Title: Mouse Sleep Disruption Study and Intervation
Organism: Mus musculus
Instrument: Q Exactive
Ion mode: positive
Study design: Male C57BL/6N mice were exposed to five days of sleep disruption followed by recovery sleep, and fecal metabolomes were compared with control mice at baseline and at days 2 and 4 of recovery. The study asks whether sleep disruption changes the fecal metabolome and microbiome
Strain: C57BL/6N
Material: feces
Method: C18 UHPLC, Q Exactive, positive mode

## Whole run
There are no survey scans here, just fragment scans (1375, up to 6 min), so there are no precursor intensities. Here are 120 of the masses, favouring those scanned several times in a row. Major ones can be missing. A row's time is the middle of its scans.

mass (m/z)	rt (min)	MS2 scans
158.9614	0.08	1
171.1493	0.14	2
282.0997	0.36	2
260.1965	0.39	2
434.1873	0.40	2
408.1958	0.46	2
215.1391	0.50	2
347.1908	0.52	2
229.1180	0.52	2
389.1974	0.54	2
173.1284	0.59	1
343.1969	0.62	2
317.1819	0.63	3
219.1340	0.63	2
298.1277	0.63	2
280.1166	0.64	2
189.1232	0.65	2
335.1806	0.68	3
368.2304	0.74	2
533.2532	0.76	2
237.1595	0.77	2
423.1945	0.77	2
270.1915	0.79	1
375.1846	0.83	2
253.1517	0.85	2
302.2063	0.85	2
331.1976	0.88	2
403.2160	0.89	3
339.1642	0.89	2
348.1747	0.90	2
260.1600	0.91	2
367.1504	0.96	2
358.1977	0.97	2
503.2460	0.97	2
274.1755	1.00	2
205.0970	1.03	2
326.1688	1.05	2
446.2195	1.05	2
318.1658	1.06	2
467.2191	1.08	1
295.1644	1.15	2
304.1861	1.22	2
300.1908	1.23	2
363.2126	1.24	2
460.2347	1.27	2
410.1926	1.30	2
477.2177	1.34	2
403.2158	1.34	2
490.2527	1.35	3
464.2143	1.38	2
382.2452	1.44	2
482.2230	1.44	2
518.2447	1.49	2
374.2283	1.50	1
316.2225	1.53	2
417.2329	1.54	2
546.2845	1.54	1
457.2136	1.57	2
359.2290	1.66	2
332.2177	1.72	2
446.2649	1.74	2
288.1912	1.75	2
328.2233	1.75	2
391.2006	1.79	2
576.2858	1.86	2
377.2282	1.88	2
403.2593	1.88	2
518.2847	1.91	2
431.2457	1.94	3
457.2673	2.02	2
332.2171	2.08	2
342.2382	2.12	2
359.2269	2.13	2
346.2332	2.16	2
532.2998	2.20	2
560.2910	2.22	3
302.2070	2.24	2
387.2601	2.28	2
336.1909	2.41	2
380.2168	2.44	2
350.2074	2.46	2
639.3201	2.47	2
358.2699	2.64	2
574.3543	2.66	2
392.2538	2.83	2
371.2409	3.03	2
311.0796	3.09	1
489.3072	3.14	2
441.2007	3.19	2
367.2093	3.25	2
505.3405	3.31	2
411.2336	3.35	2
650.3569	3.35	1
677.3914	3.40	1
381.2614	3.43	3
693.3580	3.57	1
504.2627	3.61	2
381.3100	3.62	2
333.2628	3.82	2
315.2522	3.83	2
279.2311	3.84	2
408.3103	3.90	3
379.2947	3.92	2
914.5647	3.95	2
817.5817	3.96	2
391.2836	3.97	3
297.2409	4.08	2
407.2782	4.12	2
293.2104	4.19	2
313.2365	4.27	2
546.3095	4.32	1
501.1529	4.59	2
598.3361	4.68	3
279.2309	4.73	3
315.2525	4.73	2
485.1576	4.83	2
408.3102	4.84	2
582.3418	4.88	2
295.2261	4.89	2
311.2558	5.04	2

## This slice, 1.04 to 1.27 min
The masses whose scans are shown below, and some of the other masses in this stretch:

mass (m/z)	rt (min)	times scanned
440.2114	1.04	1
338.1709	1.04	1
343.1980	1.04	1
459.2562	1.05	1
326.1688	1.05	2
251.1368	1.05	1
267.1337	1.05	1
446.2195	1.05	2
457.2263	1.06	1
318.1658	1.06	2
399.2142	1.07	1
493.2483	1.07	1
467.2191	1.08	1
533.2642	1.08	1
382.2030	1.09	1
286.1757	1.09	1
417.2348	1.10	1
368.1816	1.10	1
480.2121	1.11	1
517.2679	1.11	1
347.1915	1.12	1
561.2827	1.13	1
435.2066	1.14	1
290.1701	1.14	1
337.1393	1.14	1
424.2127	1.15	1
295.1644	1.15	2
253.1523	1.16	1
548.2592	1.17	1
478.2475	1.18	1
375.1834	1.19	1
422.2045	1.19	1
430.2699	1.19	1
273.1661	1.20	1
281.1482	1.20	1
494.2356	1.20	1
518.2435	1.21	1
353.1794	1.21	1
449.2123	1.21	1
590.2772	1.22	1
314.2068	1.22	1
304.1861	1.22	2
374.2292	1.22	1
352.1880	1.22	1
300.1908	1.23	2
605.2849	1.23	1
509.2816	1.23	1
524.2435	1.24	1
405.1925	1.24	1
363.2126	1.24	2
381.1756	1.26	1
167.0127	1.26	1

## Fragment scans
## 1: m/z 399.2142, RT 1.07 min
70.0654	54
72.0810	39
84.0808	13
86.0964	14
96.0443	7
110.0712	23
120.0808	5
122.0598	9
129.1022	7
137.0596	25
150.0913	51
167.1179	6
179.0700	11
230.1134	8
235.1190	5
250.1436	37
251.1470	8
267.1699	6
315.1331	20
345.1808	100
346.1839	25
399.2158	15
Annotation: Small ions: 167.1179 C9H15N2O+, 150.0913 C9H12NO+, 122.0598 C7H8NO+, 110.0712 C5H8N3+, 96.0443 C5H6NO+, 86.0964 C5H12N+, 84.0808 C5H10N+, 72.0810 C4H10N+, 70.0654 C4H8N+. Often a marker: 110.0712 (histidine immonium), 70.0654 (proline immonium); isomers are possible. No confident formula. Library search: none.

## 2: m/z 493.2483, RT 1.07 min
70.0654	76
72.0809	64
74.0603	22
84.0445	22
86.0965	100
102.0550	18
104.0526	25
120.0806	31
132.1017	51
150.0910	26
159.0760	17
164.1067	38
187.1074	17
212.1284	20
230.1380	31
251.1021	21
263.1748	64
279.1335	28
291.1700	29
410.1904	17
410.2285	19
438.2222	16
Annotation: Small ions: 159.0760 C6H11N2O3+, 132.1017 C6H14NO2+, 102.0550 C4H8NO2+, 86.0965 C5H12N+, 84.0445 C4H6NO+, 74.0603 C3H8NO+, 72.0809 C4H10N+, 70.0654 C4H8N+. Often a marker: 86.0965 (leucine or isoleucine immonium), 84.0445 (glutamate or glutamine fragment), 70.0654 (proline immonium); isomers are possible. No confident formula. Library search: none.

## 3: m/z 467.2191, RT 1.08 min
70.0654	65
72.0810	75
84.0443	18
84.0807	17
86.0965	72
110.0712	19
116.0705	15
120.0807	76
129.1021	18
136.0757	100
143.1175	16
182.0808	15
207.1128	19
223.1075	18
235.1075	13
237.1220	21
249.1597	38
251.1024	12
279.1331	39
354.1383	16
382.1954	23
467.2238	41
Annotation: Small ions: 116.0705 C5H10NO2+, 110.0712 C5H8N3+, 86.0965 C5H12N+, 84.0807 C5H10N+, 84.0443 C4H6NO+, 72.0810 C4H10N+, 70.0654 C4H8N+. Often a marker: 110.0712 (histidine immonium), 86.0965 (leucine or isoleucine immonium), 84.0807 (lysine or pipecolate immonium); isomers are possible. No confident formula. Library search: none.

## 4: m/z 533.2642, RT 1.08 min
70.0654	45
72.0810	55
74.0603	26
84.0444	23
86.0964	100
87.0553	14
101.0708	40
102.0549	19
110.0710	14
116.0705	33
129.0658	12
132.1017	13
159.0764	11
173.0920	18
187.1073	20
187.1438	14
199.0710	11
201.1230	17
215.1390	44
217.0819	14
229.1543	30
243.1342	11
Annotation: Small ions: 173.0920 C7H13N2O3+, 159.0764 C6H11N2O3+, 132.1017 C6H14NO2+, 129.0658 C5H9N2O2+, 116.0705 C5H10NO2+, 110.0710 C5H8N3+, 102.0549 C4H8NO2+, 101.0708 C4H9N2O+, 87.0553 C3H7N2O+, 86.0964 C5H12N+, 84.0444 C4H6NO+, 74.0603 C3H8NO+, 72.0810 C4H10N+, 70.0654 C4H8N+. Often a marker: 86.0964 (leucine or isoleucine immonium), 84.0444 (glutamate or glutamine fragment), 70.0654 (proline immonium); isomers are possible. Formula candidates: C31H37N2O6+ 0.28. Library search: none.

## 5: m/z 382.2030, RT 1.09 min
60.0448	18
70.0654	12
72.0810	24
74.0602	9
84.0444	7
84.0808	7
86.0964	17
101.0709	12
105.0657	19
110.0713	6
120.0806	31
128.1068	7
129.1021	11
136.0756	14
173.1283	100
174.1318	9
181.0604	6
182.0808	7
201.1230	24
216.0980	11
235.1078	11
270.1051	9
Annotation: Small ions: 173.1283 C8H17N2O2+, 128.1068 C7H14NO+, 105.0657 C3H9N2O2+, 101.0709 C4H9N2O+, 86.0964 C5H12N+, 84.0808 C5H10N+, 84.0444 C4H6NO+, 74.0602 C3H8NO+, 72.0810 C4H10N+, 70.0654 C4H8N+, 60.0448 C2H6NO+. Often a marker: 86.0964 (leucine or isoleucine immonium); isomers are possible. No confident formula. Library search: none.

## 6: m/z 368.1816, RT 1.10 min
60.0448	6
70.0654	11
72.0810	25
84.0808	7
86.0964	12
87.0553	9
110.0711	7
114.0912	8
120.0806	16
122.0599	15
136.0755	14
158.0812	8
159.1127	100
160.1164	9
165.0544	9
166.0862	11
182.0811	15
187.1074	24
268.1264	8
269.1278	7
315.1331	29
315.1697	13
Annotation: Tentatively Ser-Val-Tyr, CC(C)C(NC(=O)C(N)CO)C(=O)NC(Cc1ccc(O)cc1)C(=O)O or a related isomer (C17H25N3O6, [M+H]+). Estimated probability 0.52.
Peaks: 315.1331 = C17H19N2O4+; 269.1278 = C16H17N2O2+; 187.1074 = C8H15N2O3+; 182.0811 = C9H12NO3+; 166.0862 = C9H12NO2+; 165.0544 = C9H9O3+; 159.1127 = C7H15N2O2+; 158.0812 = C7H12NO3+; 122.0599 = C7H8NO+; 114.0912 = C6H12NO+; 110.0711 = C5H8N3+; 87.0553 = C3H7N2O+; 86.0964 = C5H12N+; 84.0808 = C5H10N+; 72.0810 = C4H10N+; 70.0654 = C4H8N+; 60.0448 = C2H6NO+
Candidates for C17H25N3O6 [M+H]+, with the chance of each: Ser-Val-Tyr, CC(C)C(NC(=O)C(N)CO)C(=O)NC(Cc1ccc(O)cc1)C(=O)O (0.28); Val-Ser-Tyr, CC(C)C(N)C(=O)NC(CO)C(=O)NC(Cc1ccc(O)cc1)C(=O)O (0.05); something else (0.67)

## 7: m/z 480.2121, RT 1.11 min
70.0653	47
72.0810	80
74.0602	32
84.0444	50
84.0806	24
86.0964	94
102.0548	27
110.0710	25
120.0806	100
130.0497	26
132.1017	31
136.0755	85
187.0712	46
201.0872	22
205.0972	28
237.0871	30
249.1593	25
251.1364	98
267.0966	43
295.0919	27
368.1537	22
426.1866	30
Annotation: Small ions: 132.1017 C6H14NO2+, 130.0497 C5H8NO3+, 110.0710 C5H8N3+, 102.0548 C4H8NO2+, 86.0964 C5H12N+, 84.0806 C5H10N+, 84.0444 C4H6NO+, 74.0602 C3H8NO+, 72.0810 C4H10N+, 70.0653 C4H8N+. Often a marker: 110.0710 (histidine immonium), 86.0964 (leucine or isoleucine immonium), 84.0806 (lysine or pipecolate immonium); isomers are possible. Formula candidates: C26H30N3O6+ 0.20. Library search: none.

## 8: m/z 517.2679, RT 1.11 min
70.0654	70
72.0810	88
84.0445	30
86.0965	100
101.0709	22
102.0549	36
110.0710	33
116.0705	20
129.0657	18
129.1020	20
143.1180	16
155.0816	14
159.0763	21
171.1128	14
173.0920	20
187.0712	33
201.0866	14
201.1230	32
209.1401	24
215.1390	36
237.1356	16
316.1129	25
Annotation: Small ions: 173.0920 C7H13N2O3+, 171.1128 C8H15N2O2+, 159.0763 C6H11N2O3+, 155.0816 C7H11N2O2+, 143.1180 C7H15N2O+, 129.0657 C5H9N2O2+, 116.0705 C5H10NO2+, 110.0710 C5H8N3+, 102.0549 C4H8NO2+, 101.0709 C4H9N2O+, 86.0965 C5H12N+, 84.0445 C4H6NO+, 72.0810 C4H10N+, 70.0654 C4H8N+. Often a marker: 110.0710 (histidine immonium), 86.0965 (leucine or isoleucine immonium), 84.0445 (glutamate or glutamine fragment); isomers are possible. Formula candidates: C31H37N2O5+ 0.29; C23H41N4O7S+ 0.12. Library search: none.

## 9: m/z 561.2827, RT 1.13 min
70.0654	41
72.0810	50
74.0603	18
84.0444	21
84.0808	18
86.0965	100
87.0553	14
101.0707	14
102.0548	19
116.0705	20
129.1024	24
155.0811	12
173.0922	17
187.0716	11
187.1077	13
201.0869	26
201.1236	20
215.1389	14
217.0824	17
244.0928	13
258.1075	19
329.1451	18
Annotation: Small ions: 116.0705 C5H10NO2+, 102.0548 C4H8NO2+, 101.0707 C4H9N2O+, 87.0553 C3H7N2O+, 86.0965 C5H12N+, 84.0808 C5H10N+, 84.0444 C4H6NO+, 74.0603 C3H8NO+, 72.0810 C4H10N+, 70.0654 C4H8N+. Often a marker: 86.0965 (leucine or isoleucine immonium), 84.0808 (lysine or pipecolate immonium), 84.0444 (glutamate or glutamine fragment); isomers are possible. No confident formula. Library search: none.

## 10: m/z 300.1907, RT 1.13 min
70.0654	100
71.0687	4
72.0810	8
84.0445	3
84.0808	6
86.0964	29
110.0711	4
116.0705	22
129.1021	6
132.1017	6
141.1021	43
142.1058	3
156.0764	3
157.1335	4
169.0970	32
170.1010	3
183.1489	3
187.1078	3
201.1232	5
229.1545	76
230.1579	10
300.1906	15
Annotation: Tentatively Ala-Pro-Ile, CCC(C)C(NC(=O)C1CCCN1C(=O)C(C)N)C(=O)O or a related isomer (C14H25N3O4, [M+H]+). Estimated probability 0.51. Likely class: Carboxylic acids and derivatives.
Peaks: 300.1906 = precursor; 229.1545 = C11H21N2O3+; 201.1232 = C9H17N2O3+; 169.0970 = C8H13N2O2+; 141.1021 = C7H13N2O+; 132.1017 = C6H14NO2+; 116.0705 = C5H10NO2+; 110.0711 = C5H8N3+; 86.0964 = C5H12N+; 84.0808 = C5H10N+; 72.0810 = C4H10N+; 70.0654 = C4H8N+
Candidates for C14H25N3O4 [M+H]+, with the chance of each: Ala-Pro-Ile, CCC(C)C(NC(=O)C1CCCN1C(=O)C(C)N)C(=O)O (0.11); Ala-Pro-Leu, CC(C)CC(NC(=O)C1CCCN1C(=O)C(C)N)C(=O)O (0.05); something else (0.84)

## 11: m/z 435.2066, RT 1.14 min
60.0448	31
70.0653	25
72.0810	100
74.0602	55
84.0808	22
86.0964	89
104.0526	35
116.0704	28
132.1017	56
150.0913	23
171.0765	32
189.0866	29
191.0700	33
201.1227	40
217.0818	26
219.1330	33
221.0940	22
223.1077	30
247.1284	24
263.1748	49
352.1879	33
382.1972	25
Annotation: Ion C17H31N4O9+, likely [M+H]+ of C17H30N4O9; structure open. Estimated probability 0.82. Likely class: Polypeptides. A better scan would help confirm this.
Peaks: 263.1748 = C15H23N2O2+; 247.1284 = C10H19N2O5+; 223.1077 = C11H15N2O3+; 221.0940 = C14H11N3+•; 219.1330 = C9H19N2O4+; 217.0818 = C8H13N2O5+; 201.1227 = C9H17N2O3+; 191.0700 = C11H11O3+; 189.0866 = C7H13N2O4+; 171.0765 = C7H11N2O3+; 150.0913 = C9H12NO+; 132.1017 = C6H14NO2+; 116.0704 = C5H10NO2+; 86.0964 = C5H12N+; 84.0808 = C5H10N+; 74.0602 = C3H8NO+; 72.0810 = C4H10N+; 70.0653 = C4H8N+; 60.0448 = C2H6NO+

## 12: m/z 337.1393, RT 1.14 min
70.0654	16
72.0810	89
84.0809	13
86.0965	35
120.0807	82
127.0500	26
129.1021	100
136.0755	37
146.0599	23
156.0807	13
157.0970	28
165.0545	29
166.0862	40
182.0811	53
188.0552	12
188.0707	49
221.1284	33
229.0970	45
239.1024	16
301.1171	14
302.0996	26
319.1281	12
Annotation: Ion C16H21N2O6+, likely [M+H]+ of C16H20N2O6; structure open. Estimated probability 0.85. Likely class: Carboxylic acids and derivatives. A better scan would help confirm this.
Peaks: 319.1281 = C16H19N2O5+; 301.1171 = C16H17N2O4+; 239.1024 = C11H15N2O4+; 229.0970 = C13H13N2O2+; 221.1284 = C12H17N2O2+; 188.0707 = C11H10NO2+; 188.0552 = C7H10NO5+; 182.0811 = C9H12NO3+; 166.0862 = C9H12NO2+; 165.0545 = C9H9O3+; 157.0970 = C7H13N2O2+; 156.0807 = C11H10N+; 146.0599 = C9H8NO+; 127.0500 = C5H7N2O2+; 86.0965 = C5H12N+; 84.0809 = C5H10N+; 72.0810 = C4H10N+; 70.0654 = C4H8N+

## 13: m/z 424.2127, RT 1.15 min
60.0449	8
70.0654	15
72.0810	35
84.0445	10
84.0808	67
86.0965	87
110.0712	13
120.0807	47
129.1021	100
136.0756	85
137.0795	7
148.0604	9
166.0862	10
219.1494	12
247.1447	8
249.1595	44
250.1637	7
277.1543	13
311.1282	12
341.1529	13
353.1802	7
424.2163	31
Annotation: Small ions: 110.0712 C5H8N3+, 86.0965 C5H12N+, 84.0808 C5H10N+, 84.0445 C4H6NO+, 72.0810 C4H10N+, 70.0654 C4H8N+, 60.0449 C2H6NO+. Often a marker: 86.0965 (leucine or isoleucine immonium), 84.0808 (lysine or pipecolate immonium); isomers are possible. Formula candidates: C17H34N3O7S+ 0.16. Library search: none.

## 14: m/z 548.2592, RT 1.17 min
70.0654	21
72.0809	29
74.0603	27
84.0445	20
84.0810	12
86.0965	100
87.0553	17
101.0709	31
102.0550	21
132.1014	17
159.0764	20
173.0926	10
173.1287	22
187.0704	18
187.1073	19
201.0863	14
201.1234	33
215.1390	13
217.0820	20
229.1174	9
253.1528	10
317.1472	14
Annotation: Small ions: 159.0764 C6H11N2O3+, 102.0550 C4H8NO2+, 101.0709 C4H9N2O+, 87.0553 C3H7N2O+, 86.0965 C5H12N+, 84.0810 C5H10N+, 84.0445 C4H6NO+, 74.0603 C3H8NO+, 72.0809 C4H10N+, 70.0654 C4H8N+. Often a marker: 86.0965 (leucine or isoleucine immonium), 84.0445 (glutamate or glutamine fragment), 70.0654 (proline immonium); isomers are possible. Formula candidates: C27H38N3O9+ 0.09. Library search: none.

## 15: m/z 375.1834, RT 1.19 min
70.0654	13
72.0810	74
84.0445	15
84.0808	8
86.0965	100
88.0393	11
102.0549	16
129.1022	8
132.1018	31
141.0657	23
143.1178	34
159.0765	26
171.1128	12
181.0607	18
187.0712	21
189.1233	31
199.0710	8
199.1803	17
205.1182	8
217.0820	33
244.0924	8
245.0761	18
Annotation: Small ions: 171.1128 C8H15N2O2+, 159.0765 C6H11N2O3+, 143.1178 C7H15N2O+, 141.0657 C6H9N2O2+, 132.1018 C6H14NO2+, 102.0549 C4H8NO2+, 88.0393 C3H6NO2+, 86.0965 C5H12N+, 84.0808 C5H10N+, 84.0445 C4H6NO+, 72.0810 C4H10N+, 70.0654 C4H8N+. Often a marker: 86.0965 (leucine or isoleucine immonium), 84.0445 (glutamate or glutamine fragment); isomers are possible. No confident formula. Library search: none.

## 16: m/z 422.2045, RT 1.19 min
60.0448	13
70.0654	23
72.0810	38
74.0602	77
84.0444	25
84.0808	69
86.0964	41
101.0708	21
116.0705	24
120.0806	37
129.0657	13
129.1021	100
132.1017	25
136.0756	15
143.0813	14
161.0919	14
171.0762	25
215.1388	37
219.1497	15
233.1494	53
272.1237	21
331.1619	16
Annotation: Small ions: 171.0762 C7H11N2O3+, 161.0919 C6H13N2O3+, 143.0813 C6H11N2O2+, 132.1017 C6H14NO2+, 129.0657 C5H9N2O2+, 116.0705 C5H10NO2+, 101.0708 C4H9N2O+, 86.0964 C5H12N+, 84.0808 C5H10N+, 84.0444 C4H6NO+, 74.0602 C3H8NO+, 72.0810 C4H10N+, 70.0654 C4H8N+, 60.0448 C2H6NO+. Often a marker: 86.0964 (leucine or isoleucine immonium), 84.0808 (lysine or pipecolate immonium), 84.0444 (glutamate or glutamine fragment); isomers are possible. No confident formula. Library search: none.

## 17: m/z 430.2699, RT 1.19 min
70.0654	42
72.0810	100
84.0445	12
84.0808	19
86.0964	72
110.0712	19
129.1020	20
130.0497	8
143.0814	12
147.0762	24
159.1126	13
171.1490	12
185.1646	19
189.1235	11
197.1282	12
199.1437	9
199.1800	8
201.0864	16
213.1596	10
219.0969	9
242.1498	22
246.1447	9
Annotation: Small ions: 171.1490 C9H19N2O+, 159.1126 C7H15N2O2+, 147.0762 C5H11N2O3+, 143.0814 C6H11N2O2+, 130.0497 C5H8NO3+, 110.0712 C5H8N3+, 86.0964 C5H12N+, 84.0808 C5H10N+, 84.0445 C4H6NO+, 72.0810 C4H10N+, 70.0654 C4H8N+. Often a marker: 110.0712 (histidine immonium), 86.0964 (leucine or isoleucine immonium), 84.0808 (lysine or pipecolate immonium); isomers are possible. Formula candidates: C24H36N3O4+ 0.38. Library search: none.

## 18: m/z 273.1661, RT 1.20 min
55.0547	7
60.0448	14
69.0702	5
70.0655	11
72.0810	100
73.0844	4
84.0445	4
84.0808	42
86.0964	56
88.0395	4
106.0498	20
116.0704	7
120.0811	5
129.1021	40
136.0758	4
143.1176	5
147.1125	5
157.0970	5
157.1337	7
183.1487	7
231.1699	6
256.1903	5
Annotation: Likely inorganic or metal-containing ion. A better scan would help confirm this. Estimated probability 0.75.

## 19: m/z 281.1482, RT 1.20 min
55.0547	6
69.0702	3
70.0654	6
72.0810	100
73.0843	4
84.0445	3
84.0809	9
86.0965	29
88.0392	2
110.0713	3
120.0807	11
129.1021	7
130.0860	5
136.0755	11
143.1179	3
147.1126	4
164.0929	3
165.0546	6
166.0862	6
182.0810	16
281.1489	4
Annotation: Likely Val-Tyr, CC(C)C(N)C(=O)NC(Cc1ccc(O)cc1)C(=O)O or a close isomer (C14H20N2O4, [M+H]+). Estimated probability 0.81. Likely class: Carboxylic acids and derivatives.
Peaks: 281.1489 = precursor; 182.0810 = C9H12NO3+; 166.0862 = C9H12NO2+; 165.0546 = C9H9O3+; 130.0860 = C6H12NO2+; 86.0965 = C5H12N+; 84.0809 = C5H10N+; 72.0810 = C4H10N+; 70.0654 = C4H8N+; 55.0547 = C4H7+
Candidates for C14H20N2O4 [M+H]+, with the chance of each: Val-Tyr, CC(C)C(N)C(=O)NC(Cc1ccc(O)cc1)C(=O)O (0.44); something else (0.56)

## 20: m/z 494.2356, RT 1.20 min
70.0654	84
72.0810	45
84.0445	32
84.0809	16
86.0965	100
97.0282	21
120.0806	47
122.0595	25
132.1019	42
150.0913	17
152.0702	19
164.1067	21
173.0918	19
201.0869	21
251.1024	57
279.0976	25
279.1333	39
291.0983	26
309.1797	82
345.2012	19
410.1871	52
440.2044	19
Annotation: Mass differences fit 3 H2O to 440.2044. Small ions: 173.0918 C7H13N2O3+, 150.0913 C9H12NO+, 132.1019 C6H14NO2+, 97.0282 C5H5O2+, 86.0965 C5H12N+, 84.0809 C5H10N+, 84.0445 C4H6NO+, 72.0810 C4H10N+, 70.0654 C4H8N+. Often a marker: 86.0965 (leucine or isoleucine immonium), 84.0809 (lysine or pipecolate immonium), 84.0445 (glutamate or glutamine fragment); isomers are possible. No confident formula. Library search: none.

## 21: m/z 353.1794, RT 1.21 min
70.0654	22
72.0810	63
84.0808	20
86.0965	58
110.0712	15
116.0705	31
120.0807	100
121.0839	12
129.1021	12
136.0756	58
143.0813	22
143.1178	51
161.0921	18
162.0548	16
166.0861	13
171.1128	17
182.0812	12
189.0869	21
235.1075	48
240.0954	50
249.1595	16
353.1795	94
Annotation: Ion C14H26N4NaO5+, likely [M+Na]+ of C14H26N4O5; structure open. Another ion of the same compound would help confirm this. Estimated probability 0.82.
Peaks: 353.1795 = precursor; 240.0954 = C8H15N3NaO4+; 235.1075 = C12H15N2O3+; 189.0869 = C7H13N2O4+; 182.0812 = C9H12NO3+; 171.1128 = C8H15N2O2+; 166.0861 = C9H12NO2+; 162.0548 = C9H8NO2+; 161.0921 = C6H13N2O3+; 143.1178 = C7H15N2O+; 143.0813 = C6H11N2O2+; 116.0705 = C5H10NO2+; 110.0712 = C5H8N3+; 86.0965 = C5H12N+; 84.0808 = C5H10N+; 72.0810 = C4H10N+; 70.0654 = C4H8N+

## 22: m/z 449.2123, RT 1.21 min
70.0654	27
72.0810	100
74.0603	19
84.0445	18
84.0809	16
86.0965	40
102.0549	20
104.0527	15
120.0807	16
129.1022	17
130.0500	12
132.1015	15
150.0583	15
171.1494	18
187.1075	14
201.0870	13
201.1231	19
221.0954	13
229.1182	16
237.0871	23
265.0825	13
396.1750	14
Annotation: Formula candidates: C19H33N2O10+ 0.62. If C19H33N2O10+: fragment formulas: 237.0871 C11H13N2O4+, 229.1182 C10H17N2O4+, 221.0954 C16H13O+, 201.1231 C9H17N2O3+, 201.0870 C8H13N2O4+, 187.1075 C8H15N2O3+, 171.1494 C9H19N2O+, 132.1015 C6H14NO2+, 130.0500 C5H8NO3+, 102.0549 C4H8NO2+, 86.0965 C5H12N+, 84.0809 C5H10N+, 84.0445 C4H6NO+, 74.0603 C3H8NO+, 72.0810 C4H10N+, 70.0654 C4H8N+. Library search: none.

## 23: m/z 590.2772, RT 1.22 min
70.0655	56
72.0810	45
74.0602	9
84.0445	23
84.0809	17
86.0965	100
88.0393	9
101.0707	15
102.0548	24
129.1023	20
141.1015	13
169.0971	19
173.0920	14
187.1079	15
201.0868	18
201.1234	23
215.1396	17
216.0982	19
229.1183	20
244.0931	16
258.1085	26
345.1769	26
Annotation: Small ions: 173.0920 C7H13N2O3+, 169.0971 C8H13N2O2+, 102.0548 C4H8NO2+, 101.0707 C4H9N2O+, 88.0393 C3H6NO2+, 86.0965 C5H12N+, 84.0809 C5H10N+, 84.0445 C4H6NO+, 74.0602 C3H8NO+, 72.0810 C4H10N+, 70.0655 C4H8N+. Often a marker: 86.0965 (leucine or isoleucine immonium), 84.0809 (lysine or pipecolate immonium), 84.0445 (glutamate or glutamine fragment); isomers are possible. No confident formula. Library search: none.

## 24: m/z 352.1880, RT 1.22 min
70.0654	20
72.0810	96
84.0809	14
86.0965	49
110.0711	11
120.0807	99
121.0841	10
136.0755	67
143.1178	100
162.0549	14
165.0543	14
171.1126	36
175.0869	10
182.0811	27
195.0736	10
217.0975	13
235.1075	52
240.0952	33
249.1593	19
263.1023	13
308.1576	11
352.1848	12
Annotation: Ion C17H26N3O5+, likely [M+H]+ of C17H25N3O5; structure open. A better scan would help confirm this. Estimated probability 0.87.
Peaks: 352.1848 = precursor; 263.1023 = C13H15N2O4+; 249.1593 = C14H21N2O2+; 235.1075 = C12H15N2O3+; 217.0975 = C12H13N2O2+; 182.0811 = C9H12NO3+; 175.0869 = C10H11N2O+; 171.1126 = C8H15N2O2+; 165.0543 = C9H9O3+; 162.0549 = C9H8NO2+; 143.1178 = C7H15N2O+; 110.0711 = C5H8N3+; 86.0965 = C5H12N+; 84.0809 = C5H10N+; 72.0810 = C4H10N+; 70.0654 = C4H8N+

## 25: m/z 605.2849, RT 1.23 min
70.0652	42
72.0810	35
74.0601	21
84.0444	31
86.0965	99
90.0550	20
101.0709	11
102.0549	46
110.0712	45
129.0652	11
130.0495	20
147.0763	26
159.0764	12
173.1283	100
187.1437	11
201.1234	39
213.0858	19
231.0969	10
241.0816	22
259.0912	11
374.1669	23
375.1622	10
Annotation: Small ions: 173.1283 C8H17N2O2+, 159.0764 C6H11N2O3+, 147.0763 C5H11N2O3+, 130.0495 C5H8NO3+, 129.0652 C5H9N2O2+, 110.0712 C5H8N3+, 102.0549 C4H8NO2+, 101.0709 C4H9N2O+, 90.0550 C3H8NO2+, 86.0965 C5H12N+, 84.0444 C4H6NO+, 74.0601 C3H8NO+, 72.0810 C4H10N+, 70.0652 C4H8N+. Often a marker: 110.0712 (histidine immonium), 86.0965 (leucine or isoleucine immonium), 84.0444 (glutamate or glutamine fragment); isomers are possible. Formula candidates: C34H41N2O8+ 0.08. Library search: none.

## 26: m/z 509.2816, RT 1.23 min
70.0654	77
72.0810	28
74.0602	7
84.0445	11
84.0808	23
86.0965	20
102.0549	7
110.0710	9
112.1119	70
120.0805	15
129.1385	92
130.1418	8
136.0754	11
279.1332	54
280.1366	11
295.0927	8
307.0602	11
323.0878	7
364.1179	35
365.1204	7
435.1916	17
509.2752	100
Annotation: Small ions: 129.1385 C7H17N2+, 112.1119 C7H14N+, 110.0710 C5H8N3+, 102.0549 C4H8NO2+, 86.0965 C5H12N+, 84.0808 C5H10N+, 84.0445 C4H6NO+, 74.0602 C3H8NO+, 72.0810 C4H10N+, 70.0654 C4H8N+. Often a marker: 86.0965 (leucine or isoleucine immonium), 84.0808 (lysine or pipecolate immonium), 70.0654 (proline immonium); isomers are possible. No confident formula. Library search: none.

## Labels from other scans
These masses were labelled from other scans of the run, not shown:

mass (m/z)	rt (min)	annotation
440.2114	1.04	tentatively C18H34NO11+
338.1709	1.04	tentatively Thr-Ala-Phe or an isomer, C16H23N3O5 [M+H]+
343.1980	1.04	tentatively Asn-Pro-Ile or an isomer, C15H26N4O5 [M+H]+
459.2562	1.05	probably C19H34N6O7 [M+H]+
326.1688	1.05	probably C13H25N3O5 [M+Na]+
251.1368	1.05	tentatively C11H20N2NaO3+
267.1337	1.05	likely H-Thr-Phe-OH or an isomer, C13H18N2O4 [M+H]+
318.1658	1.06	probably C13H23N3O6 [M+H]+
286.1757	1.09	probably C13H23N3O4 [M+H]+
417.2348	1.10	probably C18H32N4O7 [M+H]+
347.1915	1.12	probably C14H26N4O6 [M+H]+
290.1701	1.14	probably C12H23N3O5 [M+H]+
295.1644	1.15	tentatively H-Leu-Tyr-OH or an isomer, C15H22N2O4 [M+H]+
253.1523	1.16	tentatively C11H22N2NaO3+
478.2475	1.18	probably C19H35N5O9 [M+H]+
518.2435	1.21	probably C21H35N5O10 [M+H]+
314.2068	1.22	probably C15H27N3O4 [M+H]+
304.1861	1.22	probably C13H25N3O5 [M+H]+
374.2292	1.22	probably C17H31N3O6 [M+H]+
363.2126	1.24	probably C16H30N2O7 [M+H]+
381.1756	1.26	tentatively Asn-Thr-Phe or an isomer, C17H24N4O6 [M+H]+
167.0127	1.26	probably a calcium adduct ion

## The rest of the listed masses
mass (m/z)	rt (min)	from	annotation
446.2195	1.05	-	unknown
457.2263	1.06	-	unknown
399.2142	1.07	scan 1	unknown
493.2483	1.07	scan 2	unknown
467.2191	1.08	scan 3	unknown
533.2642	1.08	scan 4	unknown
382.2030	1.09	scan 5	unknown
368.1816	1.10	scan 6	tentatively Ser-Val-Tyr or an isomer, C17H25N3O6 [M+H]+
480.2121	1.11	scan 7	unknown
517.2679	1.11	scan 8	unknown
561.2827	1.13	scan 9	unknown
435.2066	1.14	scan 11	probably C17H30N4O9 [M+H]+
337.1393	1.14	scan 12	probably C16H20N2O6 [M+H]+
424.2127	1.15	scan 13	unknown
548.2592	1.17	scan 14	unknown
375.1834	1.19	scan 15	unknown
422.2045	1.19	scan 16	unknown
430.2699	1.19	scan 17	unknown
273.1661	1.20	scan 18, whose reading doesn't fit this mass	unknown
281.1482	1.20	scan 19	likely Val-Tyr or an isomer, C14H20N2O4 [M+H]+
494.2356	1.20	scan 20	unknown
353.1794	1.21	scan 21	probably C14H26N4O5 [M+Na]+
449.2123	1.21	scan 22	unknown
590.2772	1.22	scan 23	unknown
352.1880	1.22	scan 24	probably C17H25N3O5 [M+H]+
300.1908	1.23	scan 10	tentatively Ala-Pro-Ile or an isomer, C14H25N3O4 [M+H]+
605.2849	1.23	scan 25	unknown
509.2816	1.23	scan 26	unknown
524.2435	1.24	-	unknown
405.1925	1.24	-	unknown